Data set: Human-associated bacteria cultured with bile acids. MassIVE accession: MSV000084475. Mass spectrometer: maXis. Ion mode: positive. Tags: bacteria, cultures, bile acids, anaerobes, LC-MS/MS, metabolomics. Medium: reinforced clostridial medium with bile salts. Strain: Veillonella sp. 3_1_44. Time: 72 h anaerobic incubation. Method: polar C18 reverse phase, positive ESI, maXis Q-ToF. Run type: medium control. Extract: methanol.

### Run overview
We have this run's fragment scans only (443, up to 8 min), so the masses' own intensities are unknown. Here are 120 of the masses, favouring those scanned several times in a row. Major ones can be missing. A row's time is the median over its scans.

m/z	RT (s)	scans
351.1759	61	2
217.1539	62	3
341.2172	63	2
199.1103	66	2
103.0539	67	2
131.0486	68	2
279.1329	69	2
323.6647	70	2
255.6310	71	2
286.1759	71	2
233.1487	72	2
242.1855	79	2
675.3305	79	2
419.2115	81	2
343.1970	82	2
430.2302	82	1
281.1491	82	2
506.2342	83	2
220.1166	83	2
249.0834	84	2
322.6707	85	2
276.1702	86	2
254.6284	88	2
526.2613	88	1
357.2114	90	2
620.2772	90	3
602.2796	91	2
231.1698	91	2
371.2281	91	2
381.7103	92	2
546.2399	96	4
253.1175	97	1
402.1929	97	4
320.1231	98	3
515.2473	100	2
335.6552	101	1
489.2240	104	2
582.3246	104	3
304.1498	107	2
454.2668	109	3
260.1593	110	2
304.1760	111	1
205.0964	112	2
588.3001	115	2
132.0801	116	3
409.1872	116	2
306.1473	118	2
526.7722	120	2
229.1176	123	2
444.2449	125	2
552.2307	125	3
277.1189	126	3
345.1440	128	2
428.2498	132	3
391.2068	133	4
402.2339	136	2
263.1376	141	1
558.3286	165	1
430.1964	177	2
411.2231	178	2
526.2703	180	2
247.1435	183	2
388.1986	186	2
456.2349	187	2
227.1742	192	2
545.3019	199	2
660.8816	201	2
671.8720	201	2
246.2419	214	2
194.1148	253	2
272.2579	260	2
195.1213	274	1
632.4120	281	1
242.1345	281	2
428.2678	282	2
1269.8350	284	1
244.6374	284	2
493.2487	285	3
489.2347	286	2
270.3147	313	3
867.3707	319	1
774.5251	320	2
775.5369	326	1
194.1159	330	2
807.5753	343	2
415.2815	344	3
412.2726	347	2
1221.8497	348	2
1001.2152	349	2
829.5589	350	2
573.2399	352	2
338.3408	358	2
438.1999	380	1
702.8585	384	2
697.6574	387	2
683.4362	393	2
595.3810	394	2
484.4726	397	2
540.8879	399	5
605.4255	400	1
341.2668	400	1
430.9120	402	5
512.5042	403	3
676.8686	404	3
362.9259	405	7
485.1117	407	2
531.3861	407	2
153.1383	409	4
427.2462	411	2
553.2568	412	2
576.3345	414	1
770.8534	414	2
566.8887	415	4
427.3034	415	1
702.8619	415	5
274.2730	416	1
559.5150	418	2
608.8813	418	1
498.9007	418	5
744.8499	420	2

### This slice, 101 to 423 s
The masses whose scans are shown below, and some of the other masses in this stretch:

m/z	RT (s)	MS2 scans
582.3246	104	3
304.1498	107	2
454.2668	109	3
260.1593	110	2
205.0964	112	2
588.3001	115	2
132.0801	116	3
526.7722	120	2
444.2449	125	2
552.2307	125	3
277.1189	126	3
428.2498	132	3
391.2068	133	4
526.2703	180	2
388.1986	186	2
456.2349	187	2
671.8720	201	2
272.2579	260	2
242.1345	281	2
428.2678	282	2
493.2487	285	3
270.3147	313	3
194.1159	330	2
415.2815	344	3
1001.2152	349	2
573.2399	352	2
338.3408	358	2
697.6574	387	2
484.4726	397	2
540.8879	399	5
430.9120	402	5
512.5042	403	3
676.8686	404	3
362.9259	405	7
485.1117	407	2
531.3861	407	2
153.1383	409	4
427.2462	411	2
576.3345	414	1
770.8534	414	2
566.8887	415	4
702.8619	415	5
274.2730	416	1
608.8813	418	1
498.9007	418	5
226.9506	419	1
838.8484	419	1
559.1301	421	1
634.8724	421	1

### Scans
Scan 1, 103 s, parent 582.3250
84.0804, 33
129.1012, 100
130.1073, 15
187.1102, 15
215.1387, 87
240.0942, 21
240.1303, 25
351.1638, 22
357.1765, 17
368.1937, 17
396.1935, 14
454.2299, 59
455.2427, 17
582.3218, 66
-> Likely formula C26H43N7O8 ([M+H]+, ion C26H44N7O8+).
Candidates for C26H43N7O8 [M+H]+, with the chance of each:
- CC(C)C(NC(=O)C1CCCN1C(=O)C(CCCCN)NC(=O)C(CCC(N)=O)NC(=O)C1CCC(=O)N1)C(=O)O (in silico) (0.14)
- not listed (0.86)
Fragment ions:
- 84.0804: C5H10N+
- 129.1012: C6H13N2O+
- 187.1102: C13H15O+
- 215.1387: C10H19N2O3+
- 240.1303: C6H18N5O5+
- 351.1638: C16H23N4O5+
- 357.1765: C15H25N4O6+
- 368.1937: C16H26N5O5+
- 582.3218: C26H44N7O8+ (precursor)

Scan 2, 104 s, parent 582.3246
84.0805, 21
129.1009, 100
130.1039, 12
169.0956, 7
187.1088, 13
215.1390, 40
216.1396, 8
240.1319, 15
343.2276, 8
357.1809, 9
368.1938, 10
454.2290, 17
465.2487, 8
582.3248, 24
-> Likely formula C26H43N7O8 ([M+H]+, ion C26H44N7O8+).
Candidates for C26H43N7O8 [M+H]+, with the chance of each:
- CC(C)C(NC(=O)C1CCCN1C(=O)C(CCCCN)NC(=O)C(CCC(N)=O)NC(=O)C1CCC(=O)N1)C(=O)O (in silico) (0.14)
- not listed (0.86)
Fragment ions:
- 84.0805: C5H10N+
- 129.1009: C6H13N2O+
- 169.0956: C8H13N2O2+
- 187.1088: C11H13N3+•
- 215.1390: C10H19N2O3+
- 368.1938: C16H26N5O5+
- 582.3248: C26H44N7O8+ (precursor)

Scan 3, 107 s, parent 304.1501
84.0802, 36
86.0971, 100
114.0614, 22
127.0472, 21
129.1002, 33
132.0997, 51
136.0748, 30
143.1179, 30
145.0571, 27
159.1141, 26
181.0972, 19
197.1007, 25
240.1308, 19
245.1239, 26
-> Ion formula C12H22N3O6+; adduct and structure open. A better scan would help confirm this.
Candidates for C12H21N3O6 [M+H]+, with the chance of each:
- Asp-Gly-Leu, CC(C)CC(NC(=O)CNC(=O)C(N)CC(=O)O)C(=O)O (0.13)
- Gly-Asp-Ile, CCC(C)C(NC(=O)C(CC(=O)O)NC(=O)CN)C(=O)O (0.12)
- Asp-Gly-Ile, CCC(C)C(NC(=O)CNC(=O)C(N)CC(=O)O)C(=O)O (0.12)
- Gly-Asp-Leu, CC(C)CC(NC(=O)C(CC(=O)O)NC(=O)CN)C(=O)O (0.07)
- not listed (0.56)
Fragment ions:
- 84.0802: C5H10N+
- 86.0971: C5H12N+
- 136.0748: C8H10NO+ loss of C4H12N2O5
- 143.1179: C7H15N2O+ loss of C5H7NO5
- 181.0972: C9H13N2O2+ loss of C3H9NO4
- 197.1007: C7H17O6+ loss of C5H5N3

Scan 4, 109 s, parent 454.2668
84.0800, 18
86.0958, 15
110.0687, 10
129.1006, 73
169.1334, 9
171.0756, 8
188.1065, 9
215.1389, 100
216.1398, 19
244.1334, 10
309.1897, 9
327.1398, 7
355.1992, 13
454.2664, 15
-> Likely formula C21H35N5O6 ([M+H]+, ion C21H36N5O6+). A better scan would help confirm this.
Candidates for C21H35N5O6 [M+H]+, with the chance of each:
- CC(C)C(NC(=O)C1CCCN1C(=O)C(CCCCN)NC(=O)C1CCC(=O)N1)C(=O)O (in silico) (0.16)
- not listed (0.84)
Fragment ions:
- 84.0800: C5H10N+
- 86.0958: C5H12N+
- 169.1334: C9H17N2O+
- 171.0756: C7H11N2O3+
- 188.1065: C12H14NO+
- 215.1389: C10H19N2O3+
- 244.1334: C15H18NO2+
- 309.1897: C15H25N4O3+ loss of C6H11NO3
- 454.2664: C21H36N5O6+ (precursor)

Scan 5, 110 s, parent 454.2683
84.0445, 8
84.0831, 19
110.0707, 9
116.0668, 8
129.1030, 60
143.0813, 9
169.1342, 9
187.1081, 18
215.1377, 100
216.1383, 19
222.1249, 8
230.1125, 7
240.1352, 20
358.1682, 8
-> Best ion formula, uncertain: C21H36N5O6+. A better scan would help confirm this.
Candidates for C21H35N5O6 [M+H]+, with the chance of each:
- CC(C)C(NC(=O)C1CCCN1C(=O)C(CCCCN)NC(=O)C1CCC(=O)N1)C(=O)O (in silico) (0.14)
- not listed (0.86)
Fragment ions:
- 84.0445: C4H6NO+
- 110.0707: C5H8N3+
- 143.0813: C6H11N2O2+
- 187.1081: C8H15N2O3+
- 215.1377: C10H19N2O3+
- 230.1125: C9H16N3O4+
- 358.1682: C14H24N5O6+ loss of C7H12

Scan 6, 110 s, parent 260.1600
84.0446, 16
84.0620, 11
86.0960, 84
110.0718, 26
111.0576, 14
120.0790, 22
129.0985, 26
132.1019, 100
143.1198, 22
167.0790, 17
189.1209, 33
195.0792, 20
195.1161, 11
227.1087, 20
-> Likely formula C11H21N3O4 ([M+H]+, ion C11H22N3O4+). Likely class: Carboxylic acids and derivatives.
Candidates for C11H21N3O4 [M+H]+, with the chance of each:
- Gly-Ala-Ile, CCC(C)C(NC(=O)C(C)NC(=O)CN)C(=O)O (0.12)
- Ala-Gly-Ile, CCC(C)C(NC(=O)CNC(=O)C(C)N)C(=O)O (0.08)
- not listed (0.80)
Fragment ions:
- 84.0446: C4H6NO+ loss of C7H16N2O3
- 86.0960: C5H12N+ loss of C6H10N2O4
- 110.0718: C5H8N3+ loss of C6H14O4
- 132.1019: C6H14NO2+ loss of C5H8N2O2

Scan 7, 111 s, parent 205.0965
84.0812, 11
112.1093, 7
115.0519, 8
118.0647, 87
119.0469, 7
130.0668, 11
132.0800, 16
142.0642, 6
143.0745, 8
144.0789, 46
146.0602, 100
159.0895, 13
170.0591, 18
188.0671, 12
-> [M+H]+ of C11H12N2O2; best candidate, uncertain: Tryptophan, NC(Cc1c[nH]c2ccccc12)C(=O)O. Likely class: Indoles and derivatives.
Candidates for C11H12N2O2 [M+H]+, with the chance of each:
- Tryptophan, NC(Cc1c[nH]c2ccccc12)C(=O)O (0.69)
- not listed (0.31)
Fragment ions:
- 84.0812: C5H10N+ loss of C6H3NO2
- 118.0647: C8H8N+ loss of C3H5NO2
- 132.0800: C9H10N+ loss of C2H3NO2
- 142.0642: C10H8N+ loss of CH5NO2
- 146.0602: C9H8NO+ loss of C2H5NO
- 170.0591: C11H8NO+ loss of H2O + NH3

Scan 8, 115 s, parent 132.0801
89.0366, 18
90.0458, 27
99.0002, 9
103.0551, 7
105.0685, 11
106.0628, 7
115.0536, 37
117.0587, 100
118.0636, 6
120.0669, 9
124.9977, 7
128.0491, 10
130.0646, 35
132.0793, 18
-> Ion formula C9H10N+; adduct and structure open. A better scan would help confirm this.

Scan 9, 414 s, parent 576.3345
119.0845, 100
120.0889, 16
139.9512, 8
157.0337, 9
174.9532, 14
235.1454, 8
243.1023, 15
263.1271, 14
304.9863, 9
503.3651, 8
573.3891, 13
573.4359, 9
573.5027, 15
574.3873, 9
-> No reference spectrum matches. No formula scored well. Small ions: 119.0845 C9H11+.

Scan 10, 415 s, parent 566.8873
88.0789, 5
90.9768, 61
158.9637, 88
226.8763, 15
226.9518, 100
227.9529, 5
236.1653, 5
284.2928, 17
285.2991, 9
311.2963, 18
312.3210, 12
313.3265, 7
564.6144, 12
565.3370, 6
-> Reads as salt cluster ion.

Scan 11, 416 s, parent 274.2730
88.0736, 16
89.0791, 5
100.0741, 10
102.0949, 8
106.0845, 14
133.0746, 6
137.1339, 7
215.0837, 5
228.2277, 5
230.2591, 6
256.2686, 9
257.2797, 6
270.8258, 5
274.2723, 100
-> Best ion formula, uncertain: C16H36NO2+.

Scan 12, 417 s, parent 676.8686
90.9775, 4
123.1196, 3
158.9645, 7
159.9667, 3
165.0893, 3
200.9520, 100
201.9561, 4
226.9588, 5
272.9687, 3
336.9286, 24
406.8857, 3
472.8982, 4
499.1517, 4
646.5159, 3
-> Reads as inorganic or metal-containing ion.

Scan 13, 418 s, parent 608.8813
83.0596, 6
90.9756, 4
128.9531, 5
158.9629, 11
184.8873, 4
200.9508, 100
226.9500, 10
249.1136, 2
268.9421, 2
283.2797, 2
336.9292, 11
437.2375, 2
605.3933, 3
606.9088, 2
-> Reads as inorganic or metal-containing ion.

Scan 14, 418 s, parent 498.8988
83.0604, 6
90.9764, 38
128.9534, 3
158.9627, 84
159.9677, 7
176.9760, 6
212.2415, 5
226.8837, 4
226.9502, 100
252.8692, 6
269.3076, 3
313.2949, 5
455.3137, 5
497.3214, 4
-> Reads as salt cluster ion.

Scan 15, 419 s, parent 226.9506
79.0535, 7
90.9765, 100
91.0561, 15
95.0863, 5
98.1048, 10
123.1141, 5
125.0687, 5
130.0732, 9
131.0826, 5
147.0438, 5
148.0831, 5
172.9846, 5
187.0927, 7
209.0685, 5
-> Reads as salt cluster ion. A better scan would help confirm this.

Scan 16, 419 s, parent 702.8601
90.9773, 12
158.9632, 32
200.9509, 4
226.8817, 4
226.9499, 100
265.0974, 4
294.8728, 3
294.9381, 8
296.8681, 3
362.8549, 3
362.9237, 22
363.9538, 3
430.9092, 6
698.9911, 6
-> Reads as salt cluster ion.

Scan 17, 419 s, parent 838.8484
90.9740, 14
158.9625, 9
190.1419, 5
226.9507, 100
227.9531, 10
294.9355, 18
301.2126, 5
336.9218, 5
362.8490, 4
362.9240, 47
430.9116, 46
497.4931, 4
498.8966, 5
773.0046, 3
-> Likely salt cluster ion: C12H8O20F6Na11+.

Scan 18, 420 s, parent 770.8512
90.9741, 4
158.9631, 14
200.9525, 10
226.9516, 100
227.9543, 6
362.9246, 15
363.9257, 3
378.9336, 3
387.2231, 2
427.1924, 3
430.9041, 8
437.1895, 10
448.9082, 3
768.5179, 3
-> Reads as salt cluster ion.

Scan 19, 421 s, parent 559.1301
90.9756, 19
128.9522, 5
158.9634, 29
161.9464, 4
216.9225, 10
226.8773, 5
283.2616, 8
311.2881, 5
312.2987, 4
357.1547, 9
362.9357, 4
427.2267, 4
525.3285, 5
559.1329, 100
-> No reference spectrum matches. No formula scored well.

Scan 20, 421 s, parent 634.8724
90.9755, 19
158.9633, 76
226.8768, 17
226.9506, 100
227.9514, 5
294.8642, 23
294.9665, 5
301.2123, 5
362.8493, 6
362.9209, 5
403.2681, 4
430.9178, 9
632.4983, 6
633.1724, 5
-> Reads as salt cluster ion.

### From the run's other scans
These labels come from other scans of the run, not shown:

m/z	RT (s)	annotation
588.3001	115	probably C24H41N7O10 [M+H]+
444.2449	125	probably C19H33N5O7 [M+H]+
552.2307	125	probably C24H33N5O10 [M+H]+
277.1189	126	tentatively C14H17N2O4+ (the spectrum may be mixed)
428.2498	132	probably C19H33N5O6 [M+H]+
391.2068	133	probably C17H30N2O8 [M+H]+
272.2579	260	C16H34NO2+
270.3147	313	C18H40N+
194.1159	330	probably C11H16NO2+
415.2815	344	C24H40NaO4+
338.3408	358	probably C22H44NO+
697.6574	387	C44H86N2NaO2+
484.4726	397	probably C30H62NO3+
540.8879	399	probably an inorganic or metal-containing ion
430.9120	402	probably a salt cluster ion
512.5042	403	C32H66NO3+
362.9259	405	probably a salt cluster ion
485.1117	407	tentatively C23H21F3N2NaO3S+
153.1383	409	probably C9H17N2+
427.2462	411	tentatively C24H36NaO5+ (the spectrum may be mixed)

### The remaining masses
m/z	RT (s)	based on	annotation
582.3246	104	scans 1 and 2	probably C26H43N7O8 [M+H]+
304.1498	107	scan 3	probably C12H22N3O6+
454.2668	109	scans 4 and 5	probably C21H35N5O6 [M+H]+
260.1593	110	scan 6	probably C11H21N3O4 [M+H]+
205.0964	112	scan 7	tentatively Tryptophan, C11H12N2O2 [M+H]+
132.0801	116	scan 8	probably C9H10N+
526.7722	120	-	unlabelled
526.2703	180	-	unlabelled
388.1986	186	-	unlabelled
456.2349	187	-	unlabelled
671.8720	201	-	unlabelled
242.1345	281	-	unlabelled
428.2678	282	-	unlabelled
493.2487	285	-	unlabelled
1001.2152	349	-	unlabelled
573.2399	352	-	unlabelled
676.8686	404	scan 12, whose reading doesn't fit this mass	unlabelled
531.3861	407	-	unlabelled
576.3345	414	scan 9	unlabelled
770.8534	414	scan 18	probably a salt cluster ion
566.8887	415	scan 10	probably a salt cluster ion
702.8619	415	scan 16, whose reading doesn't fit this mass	unlabelled
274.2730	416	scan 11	tentatively C16H36NO2+
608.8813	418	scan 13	probably an inorganic or metal-containing ion
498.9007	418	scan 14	probably a salt cluster ion
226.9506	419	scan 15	probably a salt cluster ion
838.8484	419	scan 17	probably a salt cluster ion
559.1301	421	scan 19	unlabelled
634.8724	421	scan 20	probably a salt cluster ion